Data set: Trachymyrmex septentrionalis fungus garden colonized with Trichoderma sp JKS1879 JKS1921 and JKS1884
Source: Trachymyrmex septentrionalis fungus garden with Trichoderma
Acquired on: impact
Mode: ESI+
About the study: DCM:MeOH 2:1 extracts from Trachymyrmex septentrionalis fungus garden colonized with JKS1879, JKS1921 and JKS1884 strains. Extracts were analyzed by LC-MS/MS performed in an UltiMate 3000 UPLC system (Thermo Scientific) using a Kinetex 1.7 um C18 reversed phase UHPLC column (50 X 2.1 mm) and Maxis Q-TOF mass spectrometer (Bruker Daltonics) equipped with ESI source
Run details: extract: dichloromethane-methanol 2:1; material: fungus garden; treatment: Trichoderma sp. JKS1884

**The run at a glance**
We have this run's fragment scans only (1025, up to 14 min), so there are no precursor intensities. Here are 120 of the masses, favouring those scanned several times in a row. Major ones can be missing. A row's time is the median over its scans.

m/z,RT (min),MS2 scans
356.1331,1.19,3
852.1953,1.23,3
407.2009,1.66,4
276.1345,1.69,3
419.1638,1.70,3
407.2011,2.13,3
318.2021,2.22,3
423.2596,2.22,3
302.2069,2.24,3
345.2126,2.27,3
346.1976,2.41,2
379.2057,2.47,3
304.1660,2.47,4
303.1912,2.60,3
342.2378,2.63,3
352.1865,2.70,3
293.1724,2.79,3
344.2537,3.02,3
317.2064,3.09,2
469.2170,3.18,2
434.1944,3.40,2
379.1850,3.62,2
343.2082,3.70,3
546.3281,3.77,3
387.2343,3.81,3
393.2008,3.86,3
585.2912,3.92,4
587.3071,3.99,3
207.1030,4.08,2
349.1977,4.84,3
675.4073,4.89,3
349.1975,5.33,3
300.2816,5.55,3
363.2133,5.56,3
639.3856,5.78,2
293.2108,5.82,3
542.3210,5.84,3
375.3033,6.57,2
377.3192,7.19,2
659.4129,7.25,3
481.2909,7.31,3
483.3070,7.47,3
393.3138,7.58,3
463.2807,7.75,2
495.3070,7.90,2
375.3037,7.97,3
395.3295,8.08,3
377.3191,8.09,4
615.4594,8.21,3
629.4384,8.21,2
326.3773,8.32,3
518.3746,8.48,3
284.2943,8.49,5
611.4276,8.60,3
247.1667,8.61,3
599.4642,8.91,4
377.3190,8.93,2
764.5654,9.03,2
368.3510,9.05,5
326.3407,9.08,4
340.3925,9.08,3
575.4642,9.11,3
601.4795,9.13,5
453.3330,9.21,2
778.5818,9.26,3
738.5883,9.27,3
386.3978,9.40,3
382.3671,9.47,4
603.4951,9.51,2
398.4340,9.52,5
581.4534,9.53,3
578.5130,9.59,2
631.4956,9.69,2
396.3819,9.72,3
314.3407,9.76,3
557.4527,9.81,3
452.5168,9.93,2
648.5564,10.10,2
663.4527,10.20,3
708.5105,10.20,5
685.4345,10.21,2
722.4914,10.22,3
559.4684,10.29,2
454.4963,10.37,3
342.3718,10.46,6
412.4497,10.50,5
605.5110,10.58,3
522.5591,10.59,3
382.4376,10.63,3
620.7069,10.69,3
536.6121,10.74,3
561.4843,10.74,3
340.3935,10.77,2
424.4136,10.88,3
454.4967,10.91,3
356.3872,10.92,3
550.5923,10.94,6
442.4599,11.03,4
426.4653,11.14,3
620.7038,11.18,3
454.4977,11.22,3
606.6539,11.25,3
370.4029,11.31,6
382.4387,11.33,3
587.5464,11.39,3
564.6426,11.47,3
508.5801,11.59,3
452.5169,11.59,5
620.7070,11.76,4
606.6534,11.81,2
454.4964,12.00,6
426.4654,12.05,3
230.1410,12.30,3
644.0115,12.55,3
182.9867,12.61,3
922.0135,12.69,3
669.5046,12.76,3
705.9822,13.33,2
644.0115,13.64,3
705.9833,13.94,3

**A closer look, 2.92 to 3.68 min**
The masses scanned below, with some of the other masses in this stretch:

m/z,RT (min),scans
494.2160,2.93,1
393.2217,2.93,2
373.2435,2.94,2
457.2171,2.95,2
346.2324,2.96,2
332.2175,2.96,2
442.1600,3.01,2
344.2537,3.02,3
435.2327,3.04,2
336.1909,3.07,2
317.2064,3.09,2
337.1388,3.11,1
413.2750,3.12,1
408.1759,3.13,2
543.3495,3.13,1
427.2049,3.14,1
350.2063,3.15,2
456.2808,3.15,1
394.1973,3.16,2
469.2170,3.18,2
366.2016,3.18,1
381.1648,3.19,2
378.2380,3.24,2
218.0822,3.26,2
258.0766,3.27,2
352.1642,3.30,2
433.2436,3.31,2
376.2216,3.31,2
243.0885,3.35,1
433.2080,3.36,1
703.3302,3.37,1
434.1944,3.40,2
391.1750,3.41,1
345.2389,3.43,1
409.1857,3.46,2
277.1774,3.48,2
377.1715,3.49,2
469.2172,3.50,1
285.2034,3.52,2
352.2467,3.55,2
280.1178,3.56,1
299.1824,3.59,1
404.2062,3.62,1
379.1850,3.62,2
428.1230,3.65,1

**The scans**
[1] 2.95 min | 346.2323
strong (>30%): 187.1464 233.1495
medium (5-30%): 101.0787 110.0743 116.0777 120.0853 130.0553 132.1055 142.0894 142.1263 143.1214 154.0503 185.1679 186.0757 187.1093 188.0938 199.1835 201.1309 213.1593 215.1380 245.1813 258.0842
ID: Likely formula C16H31N3O5 ([M+H]+, ion C16H32N3O5+). This scan alone may not settle the call.
Peak formulas, by exact mass:
154.0503: C7H8NO3+
186.0757: C8H12NO4+
187.1093: C8H15N2O3+
187.1464: C9H19N2O2+
188.0938: C8H14NO4+
213.1593: C11H21N2O2+
233.1495: C10H21N2O4+
Chance of each structure for C16H31N3O5 [M+H]+:
Thr-Ile-Ile, CCC(C)C(NC(=O)C(NC(=O)C(N)C(C)O)C(C)CC)C(=O)O (0.16)
Thr-Leu-Ile, CCC(C)C(NC(=O)C(CC(C)C)NC(=O)C(N)C(C)O)C(=O)O (0.12)
Thr-Ile-Leu, CCC(C)C(NC(=O)C(N)C(C)O)C(=O)NC(CC(C)C)C(=O)O (0.05)
Thr-Leu-Leu, CC(C)CC(NC(=O)C(CC(C)C)NC(=O)C(N)C(C)O)C(=O)O (0.04)
not listed (0.63)

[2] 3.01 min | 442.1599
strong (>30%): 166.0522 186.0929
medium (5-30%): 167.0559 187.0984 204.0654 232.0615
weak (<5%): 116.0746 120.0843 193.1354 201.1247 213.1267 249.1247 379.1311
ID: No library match. Ranked ion formulas (unconfirmed): C22H24N3O7+ 0.37.

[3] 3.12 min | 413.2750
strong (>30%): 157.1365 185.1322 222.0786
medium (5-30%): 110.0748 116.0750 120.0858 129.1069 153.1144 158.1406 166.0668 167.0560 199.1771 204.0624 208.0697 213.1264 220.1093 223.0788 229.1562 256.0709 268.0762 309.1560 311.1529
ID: Best ion formula, uncertain: C20H37N4O5+. Much of the strong signal is not assigned to this ion.

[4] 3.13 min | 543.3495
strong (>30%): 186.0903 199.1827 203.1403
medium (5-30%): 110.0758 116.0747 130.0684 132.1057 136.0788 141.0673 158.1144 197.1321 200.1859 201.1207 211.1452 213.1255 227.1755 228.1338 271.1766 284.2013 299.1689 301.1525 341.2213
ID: Likely formula C25H46N6O7 ([M+H]+, ion C25H47N6O7+).
Peak formulas, by exact mass:
141.0673: C6H9N2O2+
197.1321: C15H17+
199.1827: C11H23N2O+
203.1403: C9H19N2O3+
211.1452: C11H19N2O2+
213.1255: C10H17N2O3+
271.1766: C12H23N4O3+
284.2013: C19H26NO+
299.1689: C8H23N6O6+
301.1525: C12H21N4O5+
341.2213: C16H29N4O4+

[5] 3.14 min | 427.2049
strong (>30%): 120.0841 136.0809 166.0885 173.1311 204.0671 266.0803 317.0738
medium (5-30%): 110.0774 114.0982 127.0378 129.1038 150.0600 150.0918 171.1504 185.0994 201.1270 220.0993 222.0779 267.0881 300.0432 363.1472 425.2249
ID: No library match. No confident formula. Fragments with one fitting formula: 166.0885 C9H12NO2+, 129.1038 C6H13N2O+.

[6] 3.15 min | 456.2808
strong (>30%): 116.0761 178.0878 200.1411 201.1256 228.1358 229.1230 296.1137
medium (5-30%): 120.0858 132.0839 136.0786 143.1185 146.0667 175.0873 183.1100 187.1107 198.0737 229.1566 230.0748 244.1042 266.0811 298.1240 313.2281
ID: Best ion formula, uncertain: C21H38N5O6+.
Peak formulas, by exact mass:
143.1185: C7H15N2O+
175.0873: C10H11N2O+
178.0878: C10H12NO2+
183.1100: C4H15N4O4+
187.1107: C11H13N3+•
198.0737: C4H12N3O6+
200.1411: C9H18N3O2+
201.1256: C9H17N2O3+
228.1358: C10H18N3O3+
229.1230: C15H17O2+
229.1566: C11H21N2O3+
230.0748: C17H10O+•
244.1042: C8H14N5O4+
266.0811: C13H14O6+•
296.1137: C14H18NO6+
313.2281: C20H29N2O+

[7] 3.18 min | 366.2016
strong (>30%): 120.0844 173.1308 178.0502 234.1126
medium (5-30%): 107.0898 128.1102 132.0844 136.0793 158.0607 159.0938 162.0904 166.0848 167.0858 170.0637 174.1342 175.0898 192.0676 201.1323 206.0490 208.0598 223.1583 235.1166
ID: Best ion formula, uncertain: C18H28N3O5+.
Peak formulas, by exact mass:
158.0607: C10H8NO+
159.0938: C10H11N2+
173.1308: C8H17N2O2+
178.0502: C9H8NO3+
192.0676: C10H10NO3+
234.1126: C13H16NO3+
Chance of each structure for C18H27N3O5 [M+H]+:
Thr-Val-Phe, CC(C)C(NC(=O)C(N)C(C)O)C(=O)NC(Cc1ccccc1)C(=O)O (0.14)
Ser-Leu-Phe, CC(C)CC(NC(=O)C(N)CO)C(=O)NC(Cc1ccccc1)C(=O)O (0.09)
Leu-Ser-Phe, CC(C)CC(N)C(=O)NC(CO)C(=O)NC(Cc1ccccc1)C(=O)O (0.07)
Val-Thr-Phe, CC(C)C(N)C(=O)NC(C(=O)NC(Cc1ccccc1)C(=O)O)C(C)O (0.06)
Ser-Ile-Phe, CCC(C)C(NC(=O)C(N)CO)C(=O)NC(Cc1ccccc1)C(=O)O (0.03)
not listed (0.61)

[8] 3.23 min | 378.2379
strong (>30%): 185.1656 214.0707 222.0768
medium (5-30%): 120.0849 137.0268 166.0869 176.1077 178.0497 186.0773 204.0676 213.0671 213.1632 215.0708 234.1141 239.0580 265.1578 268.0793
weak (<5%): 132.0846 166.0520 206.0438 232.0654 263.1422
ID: Likely formula C20H31N3O4 ([M+H]+, ion C20H32N3O4+).
Peak formulas, by exact mass:
166.0520: C8H8NO3+
166.0869: C9H12NO2+
176.1077: C11H14NO+
178.0497: C9H8NO3+
185.1656: C10H21N2O+
186.0773: C8H12NO4+
204.0676: C11H10NO3+
222.0768: C11H12NO4+
234.1141: C13H16NO3+
263.1422: C14H19N2O3+
265.1578: C14H21N2O3+

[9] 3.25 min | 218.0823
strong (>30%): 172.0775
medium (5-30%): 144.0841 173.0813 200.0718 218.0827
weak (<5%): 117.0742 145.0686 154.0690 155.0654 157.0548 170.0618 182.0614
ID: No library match. Ranked ion formulas (unconfirmed): C12H12NO3+ 0.83. If right, neutral C12H11NO3, [M+H]+. If C12H12NO3+: fragments: 200.0718 C12H10NO2+, 172.0775 C11H10NO+, 170.0618 C11H8NO+. Losses from the precursor: CH2O2 to 172.0775, C2H2O3 to 144.0841.

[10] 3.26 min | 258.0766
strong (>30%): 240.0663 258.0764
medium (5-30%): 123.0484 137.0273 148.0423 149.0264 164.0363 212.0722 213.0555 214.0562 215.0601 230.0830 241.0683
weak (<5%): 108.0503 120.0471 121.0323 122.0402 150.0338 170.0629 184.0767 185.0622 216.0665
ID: Likely formula C14H11NO4 ([M+H]+, ion C14H12NO4+).
Peak formulas, by exact mass:
164.0363: C8H6NO3+ loss of C6H6O
184.0767: C12H10NO+ loss of C2H2O3
185.0622: C12H9O2+ loss of C2H3NO2
212.0722: C13H10NO2+ loss of CH2O2
213.0555: C13H9O3+ loss of CH3NO
215.0601: C12H9NO3+•
216.0665: C12H10NO3+ loss of C2H2O
230.0830: C13H12NO3+ loss of CO
240.0663: C14H10NO3+ loss of H2O
258.0764: C14H12NO4+ (precursor)
Chance of each structure for C14H11NO4 [M+H]+:
Clitocybin A, O=C1c2cc(O)cc(O)c2CN1c1ccc(O)cc1 (0.15)
not listed (0.85)

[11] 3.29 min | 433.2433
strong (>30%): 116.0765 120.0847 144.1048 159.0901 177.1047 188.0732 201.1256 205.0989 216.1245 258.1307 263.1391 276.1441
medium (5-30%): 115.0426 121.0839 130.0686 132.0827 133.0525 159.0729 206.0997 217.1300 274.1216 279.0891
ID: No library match. No confident formula. Fragments with one fitting formula: 132.0827 C9H10N+.

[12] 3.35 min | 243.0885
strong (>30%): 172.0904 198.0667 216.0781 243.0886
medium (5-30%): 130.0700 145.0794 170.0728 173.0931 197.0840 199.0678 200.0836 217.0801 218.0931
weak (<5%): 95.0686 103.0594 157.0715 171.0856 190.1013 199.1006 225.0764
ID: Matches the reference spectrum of lumichrome. Formula C12H10N4O2, ion [M+H]+, structure Cc1cc2nc3nc(O)nc(O)c3nc2cc1C. (Pteridines and derivatives).
Peak formulas, by exact mass:
170.0728: C10H8N3+ loss of C2H3NO2
197.0840: C11H9N4+ loss of CH2O2
198.0667: C11H8N3O+ loss of CH3NO
200.0836: C11H10N3O+ loss of HNCO
216.0781: C11H10N3O2+ loss of HCN
243.0886: C12H11N4O2+ (precursor)

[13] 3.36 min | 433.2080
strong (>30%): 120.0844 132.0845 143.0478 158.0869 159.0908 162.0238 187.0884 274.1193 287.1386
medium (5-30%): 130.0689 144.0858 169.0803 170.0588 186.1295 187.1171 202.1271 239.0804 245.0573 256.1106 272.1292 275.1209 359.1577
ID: Best ion formula, uncertain: C21H29N4O6+.
Peak formulas, by exact mass:
143.0478: C8H5N3+•
186.1295: C13H16N+
187.0884: C11H11N2O+
245.0573: C12H9N2O4+
256.1106: C14H14N3O2+
272.1292: C16H18NO3+
274.1193: C14H16N3O3+

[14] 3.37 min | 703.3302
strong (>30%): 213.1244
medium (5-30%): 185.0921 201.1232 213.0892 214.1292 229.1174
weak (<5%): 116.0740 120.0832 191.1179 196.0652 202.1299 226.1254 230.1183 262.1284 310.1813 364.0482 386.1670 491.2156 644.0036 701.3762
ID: Best ion formula, uncertain: C33H47N6O11+.
Peak formulas, by exact mass:
185.0921: C8H13N2O3+
213.1244: C10H17N2O3+
229.1174: C8H15N5O3+•

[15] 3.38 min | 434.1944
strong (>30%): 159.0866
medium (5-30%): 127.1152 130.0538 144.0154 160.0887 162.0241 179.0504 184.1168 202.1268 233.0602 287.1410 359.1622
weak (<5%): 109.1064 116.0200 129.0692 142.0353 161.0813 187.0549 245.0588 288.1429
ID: Likely formula C18H31N3O7S ([M+H]+, ion C18H32N3O7S+). Much of the strong signal is not assigned to this ion.

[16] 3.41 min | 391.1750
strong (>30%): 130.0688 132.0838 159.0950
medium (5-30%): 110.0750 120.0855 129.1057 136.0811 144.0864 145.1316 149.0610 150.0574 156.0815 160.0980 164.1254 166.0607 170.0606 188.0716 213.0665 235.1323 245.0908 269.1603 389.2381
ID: The ion is C22H23N4O3+. Much of the strong signal is not assigned to this ion.

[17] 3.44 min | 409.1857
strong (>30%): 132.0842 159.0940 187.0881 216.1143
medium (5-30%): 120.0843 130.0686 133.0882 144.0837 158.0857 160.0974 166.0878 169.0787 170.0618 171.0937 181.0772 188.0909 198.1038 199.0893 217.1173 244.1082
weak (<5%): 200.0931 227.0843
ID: The ion is C22H25N4O4+. Class: Carboxylic acids and derivatives.
Peak formulas, by exact mass:
166.0878: C9H12NO2+
170.0618: C11H8NO+
171.0937: C11H11N2+
181.0772: C12H9N2+
187.0881: C11H11N2O+
198.1038: C12H12N3+
199.0893: C12H11N2O+
216.1143: C12H14N3O+
227.0843: C13H11N2O2+
244.1082: C13H14N3O2+

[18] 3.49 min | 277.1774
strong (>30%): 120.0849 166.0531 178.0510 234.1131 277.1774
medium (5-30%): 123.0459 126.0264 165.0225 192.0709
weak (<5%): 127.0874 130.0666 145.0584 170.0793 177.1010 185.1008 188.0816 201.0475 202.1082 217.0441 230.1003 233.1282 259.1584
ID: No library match. No confident formula.

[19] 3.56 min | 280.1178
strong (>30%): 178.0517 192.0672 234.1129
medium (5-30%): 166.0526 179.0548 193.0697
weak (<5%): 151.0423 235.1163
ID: Likely formula C14H17NO5 ([M+H]+, ion C14H18NO5+). Class: Carboxylic acids and derivatives.
Peak formulas, by exact mass:
178.0517: C9H8NO3+
192.0672: C10H10NO3+ loss of C4H8O2
234.1129: C13H16NO3+ loss of CH2O2
Chance of each structure for C14H17NO5 [M+H]+:
CC(C)CC(C(=O)O)N1Cc2c(O)cc(O)cc2C1=O (in silico) (0.22)
not listed (0.78)

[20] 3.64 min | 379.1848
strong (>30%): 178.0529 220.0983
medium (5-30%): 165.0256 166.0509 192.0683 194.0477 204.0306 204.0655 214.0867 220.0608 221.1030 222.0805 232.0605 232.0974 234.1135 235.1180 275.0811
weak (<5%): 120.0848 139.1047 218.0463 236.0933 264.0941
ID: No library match. Ranked ion formulas (unconfirmed): C19H27N2O6+ 0.26.

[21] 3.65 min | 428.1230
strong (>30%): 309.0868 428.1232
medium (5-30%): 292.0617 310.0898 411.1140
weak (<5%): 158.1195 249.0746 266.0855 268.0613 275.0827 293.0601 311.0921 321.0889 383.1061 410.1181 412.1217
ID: Best ion formula, uncertain: C24H18N3O5+.
Peak formulas, by exact mass:
292.0617: C17H10NO4+
309.0868: C17H13N2O4+
428.1232: C24H18N3O5+ (precursor)

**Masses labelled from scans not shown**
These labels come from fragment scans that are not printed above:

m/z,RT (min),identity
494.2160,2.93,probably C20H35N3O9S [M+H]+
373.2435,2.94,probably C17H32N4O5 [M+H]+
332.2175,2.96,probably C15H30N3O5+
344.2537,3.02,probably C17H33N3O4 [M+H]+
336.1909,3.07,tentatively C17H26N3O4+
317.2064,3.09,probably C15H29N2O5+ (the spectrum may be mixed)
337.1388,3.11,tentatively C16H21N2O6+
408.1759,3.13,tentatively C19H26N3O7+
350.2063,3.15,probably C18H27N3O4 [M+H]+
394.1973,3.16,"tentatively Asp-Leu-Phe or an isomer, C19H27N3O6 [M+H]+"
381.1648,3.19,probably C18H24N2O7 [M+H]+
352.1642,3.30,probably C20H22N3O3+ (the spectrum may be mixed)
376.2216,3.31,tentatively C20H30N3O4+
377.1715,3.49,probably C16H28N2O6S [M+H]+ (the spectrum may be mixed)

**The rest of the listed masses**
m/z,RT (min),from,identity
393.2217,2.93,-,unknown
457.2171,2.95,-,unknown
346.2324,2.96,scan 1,probably C16H31N3O5 [M+H]+
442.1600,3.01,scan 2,unknown
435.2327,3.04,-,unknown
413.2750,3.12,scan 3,tentatively C20H37N4O5+ (the spectrum may be mixed)
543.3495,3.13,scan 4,probably C25H46N6O7 [M+H]+
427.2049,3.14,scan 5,unknown
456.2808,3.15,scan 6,tentatively C21H38N5O6+
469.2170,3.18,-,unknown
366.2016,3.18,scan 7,tentatively C18H28N3O5+
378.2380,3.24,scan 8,probably C20H31N3O4 [M+H]+
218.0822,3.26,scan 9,unknown
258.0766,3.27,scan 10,probably C14H11NO4 [M+H]+
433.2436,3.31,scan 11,unknown
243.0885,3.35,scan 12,"putatively lumichrome, C12H10N4O2 [M+H]+"
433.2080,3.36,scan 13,tentatively C21H29N4O6+
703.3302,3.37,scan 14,tentatively C33H47N6O11+
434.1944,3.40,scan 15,probably C18H31N3O7S [M+H]+ (the spectrum may be mixed)
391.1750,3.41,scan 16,probably C22H23N4O3+ (the spectrum may be mixed)
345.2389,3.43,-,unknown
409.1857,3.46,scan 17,C22H25N4O4+
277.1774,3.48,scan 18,unknown
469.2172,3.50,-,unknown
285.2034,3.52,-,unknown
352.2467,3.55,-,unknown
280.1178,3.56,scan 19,probably C14H17NO5 [M+H]+
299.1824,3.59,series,"likely a PEG-type polymer or detergent, one of a series with steps of C2H4O"
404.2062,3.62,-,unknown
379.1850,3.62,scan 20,unknown
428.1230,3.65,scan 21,tentatively C24H18N3O5+